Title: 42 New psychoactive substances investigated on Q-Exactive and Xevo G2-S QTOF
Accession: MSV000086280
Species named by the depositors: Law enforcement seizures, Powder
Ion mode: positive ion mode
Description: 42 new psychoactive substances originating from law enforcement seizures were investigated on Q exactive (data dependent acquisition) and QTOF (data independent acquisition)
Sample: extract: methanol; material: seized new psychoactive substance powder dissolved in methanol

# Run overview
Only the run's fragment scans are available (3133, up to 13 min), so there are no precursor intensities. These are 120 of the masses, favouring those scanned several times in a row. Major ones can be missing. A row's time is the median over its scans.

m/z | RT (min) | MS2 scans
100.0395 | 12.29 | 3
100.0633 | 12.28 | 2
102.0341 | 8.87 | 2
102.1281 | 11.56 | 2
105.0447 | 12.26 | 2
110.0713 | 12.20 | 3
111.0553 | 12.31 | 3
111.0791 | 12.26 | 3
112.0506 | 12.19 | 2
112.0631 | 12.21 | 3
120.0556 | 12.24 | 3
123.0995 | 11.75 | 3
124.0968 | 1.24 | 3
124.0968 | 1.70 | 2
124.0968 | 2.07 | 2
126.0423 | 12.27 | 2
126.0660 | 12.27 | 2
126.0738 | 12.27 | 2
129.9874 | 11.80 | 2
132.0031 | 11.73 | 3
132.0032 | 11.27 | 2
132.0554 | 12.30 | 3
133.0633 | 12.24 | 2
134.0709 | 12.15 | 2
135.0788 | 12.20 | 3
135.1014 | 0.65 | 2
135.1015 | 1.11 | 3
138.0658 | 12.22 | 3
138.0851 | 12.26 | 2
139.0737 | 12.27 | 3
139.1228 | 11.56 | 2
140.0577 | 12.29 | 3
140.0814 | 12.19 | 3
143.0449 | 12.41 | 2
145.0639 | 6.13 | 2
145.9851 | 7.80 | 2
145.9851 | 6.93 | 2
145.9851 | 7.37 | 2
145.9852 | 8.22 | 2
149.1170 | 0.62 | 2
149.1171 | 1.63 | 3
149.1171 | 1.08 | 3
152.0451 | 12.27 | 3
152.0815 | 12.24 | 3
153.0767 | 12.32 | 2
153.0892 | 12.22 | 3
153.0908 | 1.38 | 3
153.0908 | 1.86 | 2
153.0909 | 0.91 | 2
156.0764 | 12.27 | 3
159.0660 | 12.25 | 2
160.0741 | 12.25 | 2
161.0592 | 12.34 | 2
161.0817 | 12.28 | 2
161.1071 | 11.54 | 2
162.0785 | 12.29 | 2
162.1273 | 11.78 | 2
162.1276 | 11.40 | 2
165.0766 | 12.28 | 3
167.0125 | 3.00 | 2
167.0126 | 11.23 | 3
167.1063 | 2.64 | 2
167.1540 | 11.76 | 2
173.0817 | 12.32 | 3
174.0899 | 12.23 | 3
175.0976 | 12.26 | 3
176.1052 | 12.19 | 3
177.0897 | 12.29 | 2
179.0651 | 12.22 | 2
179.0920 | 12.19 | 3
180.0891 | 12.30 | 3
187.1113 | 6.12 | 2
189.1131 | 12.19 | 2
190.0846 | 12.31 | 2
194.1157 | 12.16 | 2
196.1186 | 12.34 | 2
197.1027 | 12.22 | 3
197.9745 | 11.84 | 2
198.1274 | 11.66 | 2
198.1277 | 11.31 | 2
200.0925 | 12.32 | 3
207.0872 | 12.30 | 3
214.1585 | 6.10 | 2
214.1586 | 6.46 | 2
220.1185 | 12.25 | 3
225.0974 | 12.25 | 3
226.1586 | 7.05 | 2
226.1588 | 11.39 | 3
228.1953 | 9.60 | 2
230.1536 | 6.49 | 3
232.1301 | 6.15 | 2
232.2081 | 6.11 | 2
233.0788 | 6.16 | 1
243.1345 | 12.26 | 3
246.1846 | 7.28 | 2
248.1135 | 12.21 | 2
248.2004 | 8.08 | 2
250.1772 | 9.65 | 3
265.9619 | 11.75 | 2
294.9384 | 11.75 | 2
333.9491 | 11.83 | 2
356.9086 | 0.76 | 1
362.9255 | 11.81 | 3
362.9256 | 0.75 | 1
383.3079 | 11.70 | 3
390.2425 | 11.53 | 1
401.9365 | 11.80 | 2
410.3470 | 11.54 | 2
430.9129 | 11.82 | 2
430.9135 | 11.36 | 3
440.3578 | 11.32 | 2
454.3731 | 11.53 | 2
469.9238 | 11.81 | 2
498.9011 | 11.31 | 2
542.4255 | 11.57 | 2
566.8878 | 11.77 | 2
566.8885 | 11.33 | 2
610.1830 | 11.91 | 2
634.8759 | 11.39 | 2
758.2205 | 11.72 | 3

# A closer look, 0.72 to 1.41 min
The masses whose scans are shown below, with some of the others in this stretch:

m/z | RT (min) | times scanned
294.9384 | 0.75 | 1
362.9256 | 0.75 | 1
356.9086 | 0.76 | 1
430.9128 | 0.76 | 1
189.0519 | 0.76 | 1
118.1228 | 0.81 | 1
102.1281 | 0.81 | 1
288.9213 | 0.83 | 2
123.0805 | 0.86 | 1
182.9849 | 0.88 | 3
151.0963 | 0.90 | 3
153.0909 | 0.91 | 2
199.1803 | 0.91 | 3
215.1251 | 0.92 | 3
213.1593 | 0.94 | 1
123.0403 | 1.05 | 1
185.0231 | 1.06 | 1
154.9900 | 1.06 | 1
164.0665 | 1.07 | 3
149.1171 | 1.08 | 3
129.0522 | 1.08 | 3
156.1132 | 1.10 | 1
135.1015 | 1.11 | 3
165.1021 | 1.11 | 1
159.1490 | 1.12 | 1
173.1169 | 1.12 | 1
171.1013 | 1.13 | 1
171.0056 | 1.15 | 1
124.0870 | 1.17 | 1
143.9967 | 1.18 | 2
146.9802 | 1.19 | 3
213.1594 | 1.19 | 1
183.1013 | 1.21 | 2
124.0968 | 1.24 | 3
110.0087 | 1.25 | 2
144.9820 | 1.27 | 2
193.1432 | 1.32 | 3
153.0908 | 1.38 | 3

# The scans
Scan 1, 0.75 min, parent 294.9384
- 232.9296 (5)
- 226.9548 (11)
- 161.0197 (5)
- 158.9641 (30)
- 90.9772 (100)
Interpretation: Reads as salt cluster ion. Confidence 0.80.

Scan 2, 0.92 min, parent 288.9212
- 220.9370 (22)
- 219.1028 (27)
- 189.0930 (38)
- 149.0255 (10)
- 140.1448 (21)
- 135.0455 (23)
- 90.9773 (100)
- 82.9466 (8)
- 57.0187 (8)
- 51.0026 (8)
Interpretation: Reads as inorganic or metal-containing ion. This scan alone may not settle the call. Confidence 0.75.

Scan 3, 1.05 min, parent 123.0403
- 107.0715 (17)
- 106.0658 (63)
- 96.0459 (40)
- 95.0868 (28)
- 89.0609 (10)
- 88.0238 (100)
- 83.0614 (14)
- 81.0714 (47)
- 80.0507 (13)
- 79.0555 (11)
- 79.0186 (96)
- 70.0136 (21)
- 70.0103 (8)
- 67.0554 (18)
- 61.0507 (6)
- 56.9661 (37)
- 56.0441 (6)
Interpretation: Unknown.

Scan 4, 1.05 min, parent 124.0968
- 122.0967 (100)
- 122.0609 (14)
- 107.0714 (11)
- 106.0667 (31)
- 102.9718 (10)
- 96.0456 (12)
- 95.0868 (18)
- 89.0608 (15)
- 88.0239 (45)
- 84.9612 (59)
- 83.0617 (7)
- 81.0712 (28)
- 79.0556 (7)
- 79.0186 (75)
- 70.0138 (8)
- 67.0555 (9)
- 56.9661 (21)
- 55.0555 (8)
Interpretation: Mass differences fit H2O + NH3 to 89.0608.

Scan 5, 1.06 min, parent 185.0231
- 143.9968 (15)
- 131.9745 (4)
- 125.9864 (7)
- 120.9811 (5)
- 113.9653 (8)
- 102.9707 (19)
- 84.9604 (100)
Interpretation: Probably not a sample metabolite as such: calcium adduct ion, CaC6H8N3Na+. Confidence 0.73.

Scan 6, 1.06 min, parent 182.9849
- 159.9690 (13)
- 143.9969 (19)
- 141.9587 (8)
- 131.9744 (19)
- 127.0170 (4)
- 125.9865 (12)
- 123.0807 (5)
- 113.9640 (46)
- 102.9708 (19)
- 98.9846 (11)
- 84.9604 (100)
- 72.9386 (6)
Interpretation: Reads as inorganic or metal-containing ion. This scan alone may not settle the call. Confidence 0.77.

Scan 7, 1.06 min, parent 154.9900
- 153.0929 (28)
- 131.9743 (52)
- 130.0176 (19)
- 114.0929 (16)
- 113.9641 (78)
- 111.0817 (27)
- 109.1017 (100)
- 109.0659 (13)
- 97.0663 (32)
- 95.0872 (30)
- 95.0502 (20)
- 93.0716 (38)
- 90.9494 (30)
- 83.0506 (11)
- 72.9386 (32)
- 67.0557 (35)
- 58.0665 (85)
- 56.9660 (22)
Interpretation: Not annotated.

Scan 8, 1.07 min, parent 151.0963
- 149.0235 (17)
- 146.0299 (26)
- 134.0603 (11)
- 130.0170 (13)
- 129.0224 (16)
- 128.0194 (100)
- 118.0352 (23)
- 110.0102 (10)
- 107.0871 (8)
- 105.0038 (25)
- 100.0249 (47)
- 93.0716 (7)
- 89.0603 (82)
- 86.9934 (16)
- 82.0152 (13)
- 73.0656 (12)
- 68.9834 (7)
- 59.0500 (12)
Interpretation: Ion formula C6H15O4+; adduct and structure open. Some main peaks are unassigned, so the spectrum may be mixed.

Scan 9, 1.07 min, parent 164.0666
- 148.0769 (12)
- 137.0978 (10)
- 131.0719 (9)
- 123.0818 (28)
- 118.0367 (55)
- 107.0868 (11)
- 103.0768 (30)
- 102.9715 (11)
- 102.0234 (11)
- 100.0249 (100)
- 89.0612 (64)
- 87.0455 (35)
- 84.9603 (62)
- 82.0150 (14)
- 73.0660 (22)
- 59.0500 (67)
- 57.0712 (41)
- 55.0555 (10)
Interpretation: Unknown.

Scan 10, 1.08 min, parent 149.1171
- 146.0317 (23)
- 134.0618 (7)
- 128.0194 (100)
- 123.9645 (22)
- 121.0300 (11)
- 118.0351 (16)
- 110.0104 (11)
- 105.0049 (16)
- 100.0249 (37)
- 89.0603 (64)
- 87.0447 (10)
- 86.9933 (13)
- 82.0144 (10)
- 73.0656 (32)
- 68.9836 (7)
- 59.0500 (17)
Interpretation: Ion C7H17O3+, likely [M+H]+ of C7H16O3; structure open. Some main peaks are unassigned, so the spectrum may be mixed.

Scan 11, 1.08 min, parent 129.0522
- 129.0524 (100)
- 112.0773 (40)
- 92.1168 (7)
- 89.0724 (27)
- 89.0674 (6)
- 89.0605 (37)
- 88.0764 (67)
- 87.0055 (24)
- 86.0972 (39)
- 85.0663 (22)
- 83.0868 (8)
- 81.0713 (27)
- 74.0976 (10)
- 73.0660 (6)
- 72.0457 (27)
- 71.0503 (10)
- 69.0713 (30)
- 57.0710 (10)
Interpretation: Mass differences fit C3H6 to 87.0055. Fragments with one fitting formula: 89.0605 C4H9O2+, 57.0710 C4H9+.

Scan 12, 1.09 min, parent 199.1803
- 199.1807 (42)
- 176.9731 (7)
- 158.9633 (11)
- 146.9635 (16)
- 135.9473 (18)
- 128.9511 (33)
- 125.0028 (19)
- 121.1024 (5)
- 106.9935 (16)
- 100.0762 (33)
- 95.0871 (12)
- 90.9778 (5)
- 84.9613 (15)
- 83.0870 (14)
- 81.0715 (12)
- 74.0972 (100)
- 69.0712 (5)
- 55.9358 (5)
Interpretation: Ion C11H23N2O+, likely [M+H]+ of C11H22N2O; structure open. Confidence 0.88. Class: Organic carbonic acids and derivatives.
Possible structures for C11H22N2O [M+H]+ (probability):
- 3-cyclohexyl-1,1-diethylurea, CCN(CC)C(=O)NC1CCCCC1: 36%
- not listed: 64%
Assigned peaks:
- 199.1807 C11H23N2O+ (precursor)
- 121.1024 C9H13+
- 100.0762 C5H10NO+ (loss of C6H13N)
- 95.0871 C7H11+ (loss of C4H12N2O)
- 83.0870 C6H11+ (loss of C5H12N2O)
- 81.0715 C6H9+ (loss of C5H14N2O)
- 74.0972 C4H12N+ (loss of C7H11NO)
- 69.0712 C5H9+ (loss of C6H14N2O)

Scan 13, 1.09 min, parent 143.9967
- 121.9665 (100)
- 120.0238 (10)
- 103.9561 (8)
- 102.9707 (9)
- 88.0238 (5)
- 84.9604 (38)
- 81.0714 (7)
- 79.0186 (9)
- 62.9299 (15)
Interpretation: Reads as inorganic or metal-containing ion. This scan alone may not settle the call. Confidence 0.76.

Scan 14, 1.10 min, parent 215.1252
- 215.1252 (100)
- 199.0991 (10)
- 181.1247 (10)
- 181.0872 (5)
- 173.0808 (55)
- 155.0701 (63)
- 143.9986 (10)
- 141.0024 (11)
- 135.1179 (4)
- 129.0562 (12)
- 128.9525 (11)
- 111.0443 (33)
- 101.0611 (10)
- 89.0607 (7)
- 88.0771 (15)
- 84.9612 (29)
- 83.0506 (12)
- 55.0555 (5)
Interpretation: Fragments with one fitting formula: 89.0607 C4H9O2+.

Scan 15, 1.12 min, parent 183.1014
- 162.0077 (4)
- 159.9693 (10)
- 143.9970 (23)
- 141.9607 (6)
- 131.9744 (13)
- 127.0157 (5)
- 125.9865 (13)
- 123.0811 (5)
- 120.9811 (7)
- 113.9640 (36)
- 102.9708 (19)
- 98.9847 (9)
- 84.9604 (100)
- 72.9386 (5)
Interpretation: Ion formula probably C10H15O3+. This spectrum alone may not be enough to confirm it. Some main peaks are unassigned, so the spectrum may be mixed.

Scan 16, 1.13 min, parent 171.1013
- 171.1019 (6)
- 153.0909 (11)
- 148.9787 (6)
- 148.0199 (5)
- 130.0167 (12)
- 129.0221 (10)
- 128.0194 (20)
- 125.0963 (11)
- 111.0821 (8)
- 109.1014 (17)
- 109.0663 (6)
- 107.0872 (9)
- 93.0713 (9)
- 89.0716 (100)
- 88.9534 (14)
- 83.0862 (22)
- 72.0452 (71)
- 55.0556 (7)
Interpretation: Ion formula C9H15O3+; adduct and structure open. Another ion of the same compound would help confirm this.

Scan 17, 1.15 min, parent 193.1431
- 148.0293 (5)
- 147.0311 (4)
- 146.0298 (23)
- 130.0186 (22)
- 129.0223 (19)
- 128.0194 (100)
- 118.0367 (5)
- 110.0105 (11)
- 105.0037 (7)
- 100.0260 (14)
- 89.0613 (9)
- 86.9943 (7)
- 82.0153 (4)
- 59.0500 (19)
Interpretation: Fragments with one fitting formula: 89.0613 C4H9O2+, 59.0500 C3H7O+.

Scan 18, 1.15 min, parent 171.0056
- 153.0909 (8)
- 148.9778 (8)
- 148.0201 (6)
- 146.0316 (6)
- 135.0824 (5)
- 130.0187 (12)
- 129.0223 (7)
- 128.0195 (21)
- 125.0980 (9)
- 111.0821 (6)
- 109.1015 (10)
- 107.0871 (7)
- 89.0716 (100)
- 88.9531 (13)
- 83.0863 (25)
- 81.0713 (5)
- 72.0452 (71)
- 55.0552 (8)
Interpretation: Not annotated.

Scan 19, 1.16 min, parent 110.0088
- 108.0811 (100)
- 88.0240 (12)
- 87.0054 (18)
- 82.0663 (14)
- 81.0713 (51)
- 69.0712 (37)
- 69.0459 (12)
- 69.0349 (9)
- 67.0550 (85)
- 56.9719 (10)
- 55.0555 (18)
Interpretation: Unknown.

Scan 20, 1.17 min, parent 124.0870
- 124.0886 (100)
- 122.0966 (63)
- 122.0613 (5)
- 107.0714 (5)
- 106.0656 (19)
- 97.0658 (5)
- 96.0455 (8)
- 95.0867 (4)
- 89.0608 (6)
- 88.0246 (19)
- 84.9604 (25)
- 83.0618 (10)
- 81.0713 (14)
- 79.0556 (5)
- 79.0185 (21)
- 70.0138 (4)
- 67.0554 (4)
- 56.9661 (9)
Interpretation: Fragments with one fitting formula: 83.0618 C4H7N2+, 81.0713 C6H9+, 79.0556 C6H7+, 67.0554 C5H7+.

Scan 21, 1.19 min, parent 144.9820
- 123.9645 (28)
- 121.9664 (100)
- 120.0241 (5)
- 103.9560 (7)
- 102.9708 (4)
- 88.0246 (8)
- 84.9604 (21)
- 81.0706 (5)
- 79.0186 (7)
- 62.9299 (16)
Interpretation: Reads as inorganic or metal-containing ion. Confidence 0.80.

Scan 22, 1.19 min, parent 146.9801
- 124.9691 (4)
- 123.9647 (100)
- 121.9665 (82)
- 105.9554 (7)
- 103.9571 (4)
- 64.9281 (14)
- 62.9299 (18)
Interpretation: Reads as inorganic or metal-containing ion. Confidence 0.80.

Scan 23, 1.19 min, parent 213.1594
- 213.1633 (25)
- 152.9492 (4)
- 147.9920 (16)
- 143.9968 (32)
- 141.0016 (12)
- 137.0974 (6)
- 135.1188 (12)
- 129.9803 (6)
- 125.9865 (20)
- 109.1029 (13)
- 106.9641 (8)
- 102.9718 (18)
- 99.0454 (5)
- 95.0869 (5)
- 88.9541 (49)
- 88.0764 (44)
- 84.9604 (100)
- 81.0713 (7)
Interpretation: Ion formula probably C11H21N2O2+. This spectrum alone may not be enough to confirm it. Some main peaks are unassigned, so the spectrum may be mixed.

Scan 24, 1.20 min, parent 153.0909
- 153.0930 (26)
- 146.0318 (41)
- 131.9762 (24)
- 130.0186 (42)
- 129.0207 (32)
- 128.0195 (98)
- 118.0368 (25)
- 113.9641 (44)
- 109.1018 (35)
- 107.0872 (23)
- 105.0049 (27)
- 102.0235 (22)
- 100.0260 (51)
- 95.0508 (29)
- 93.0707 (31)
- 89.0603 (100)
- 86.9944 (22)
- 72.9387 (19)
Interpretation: Ion C9H13O2+, likely [M+H]+ of C9H12O2; structure open. Some main peaks are unassigned, so the spectrum may be mixed.

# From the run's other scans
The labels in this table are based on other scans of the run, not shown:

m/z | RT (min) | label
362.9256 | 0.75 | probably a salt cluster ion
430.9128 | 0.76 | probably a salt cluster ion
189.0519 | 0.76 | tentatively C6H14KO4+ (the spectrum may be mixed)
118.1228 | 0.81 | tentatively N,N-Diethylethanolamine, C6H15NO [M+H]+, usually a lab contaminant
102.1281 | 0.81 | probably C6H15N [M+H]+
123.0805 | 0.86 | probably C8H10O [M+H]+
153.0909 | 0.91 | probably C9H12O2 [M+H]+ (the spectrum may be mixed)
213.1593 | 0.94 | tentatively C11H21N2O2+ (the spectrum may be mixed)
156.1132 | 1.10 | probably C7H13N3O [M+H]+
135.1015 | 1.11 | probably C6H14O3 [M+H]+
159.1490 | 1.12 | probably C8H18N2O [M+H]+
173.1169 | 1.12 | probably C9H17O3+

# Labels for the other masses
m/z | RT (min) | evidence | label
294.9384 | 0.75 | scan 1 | probably a salt cluster ion
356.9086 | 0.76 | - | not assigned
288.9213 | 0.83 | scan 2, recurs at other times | probably an inorganic or metal-containing ion (perhaps background, or a peak's tail)
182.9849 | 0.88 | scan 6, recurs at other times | probably an inorganic or metal-containing ion (perhaps background, or a peak's tail)
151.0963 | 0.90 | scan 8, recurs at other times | probably C6H15O4+ (the spectrum may be mixed) (perhaps background, or a peak's tail)
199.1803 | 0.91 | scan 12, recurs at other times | probably C11H22N2O [M+H]+ (perhaps background, or a peak's tail)
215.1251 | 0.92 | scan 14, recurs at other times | not assigned (perhaps background, or a peak's tail)
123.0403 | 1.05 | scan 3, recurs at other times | not assigned (perhaps background, or a peak's tail)
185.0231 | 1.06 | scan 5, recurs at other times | probably a calcium adduct ion (perhaps background, or a peak's tail)
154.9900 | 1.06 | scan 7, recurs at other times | not assigned (perhaps background, or a peak's tail)
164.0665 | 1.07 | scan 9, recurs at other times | not assigned (perhaps background, or a peak's tail)
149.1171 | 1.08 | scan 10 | probably C7H16O3 [M+H]+ (the spectrum may be mixed)
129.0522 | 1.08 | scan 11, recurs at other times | not assigned (perhaps background, or a peak's tail)
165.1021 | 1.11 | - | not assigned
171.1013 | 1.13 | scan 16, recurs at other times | probably C9H15O3+ (perhaps background, or a peak's tail)
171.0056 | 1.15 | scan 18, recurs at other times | not assigned (perhaps background, or a peak's tail)
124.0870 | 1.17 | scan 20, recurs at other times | not assigned (perhaps background, or a peak's tail)
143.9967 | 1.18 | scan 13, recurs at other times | probably an inorganic or metal-containing ion (perhaps background, or a peak's tail)
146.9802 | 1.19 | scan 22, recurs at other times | probably an inorganic or metal-containing ion (perhaps background, or a peak's tail)
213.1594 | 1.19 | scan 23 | tentatively C11H21N2O2+ (the spectrum may be mixed)
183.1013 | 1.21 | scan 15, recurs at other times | tentatively C10H15O3+ (the spectrum may be mixed) (perhaps background, or a peak's tail)
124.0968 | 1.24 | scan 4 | not assigned
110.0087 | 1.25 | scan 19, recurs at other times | not assigned (perhaps background, or a peak's tail)
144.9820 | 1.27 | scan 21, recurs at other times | probably an inorganic or metal-containing ion (perhaps background, or a peak's tail)
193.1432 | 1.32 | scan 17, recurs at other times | not assigned (perhaps background, or a peak's tail)
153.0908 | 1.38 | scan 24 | probably C9H12O2 [M+H]+ (the spectrum may be mixed)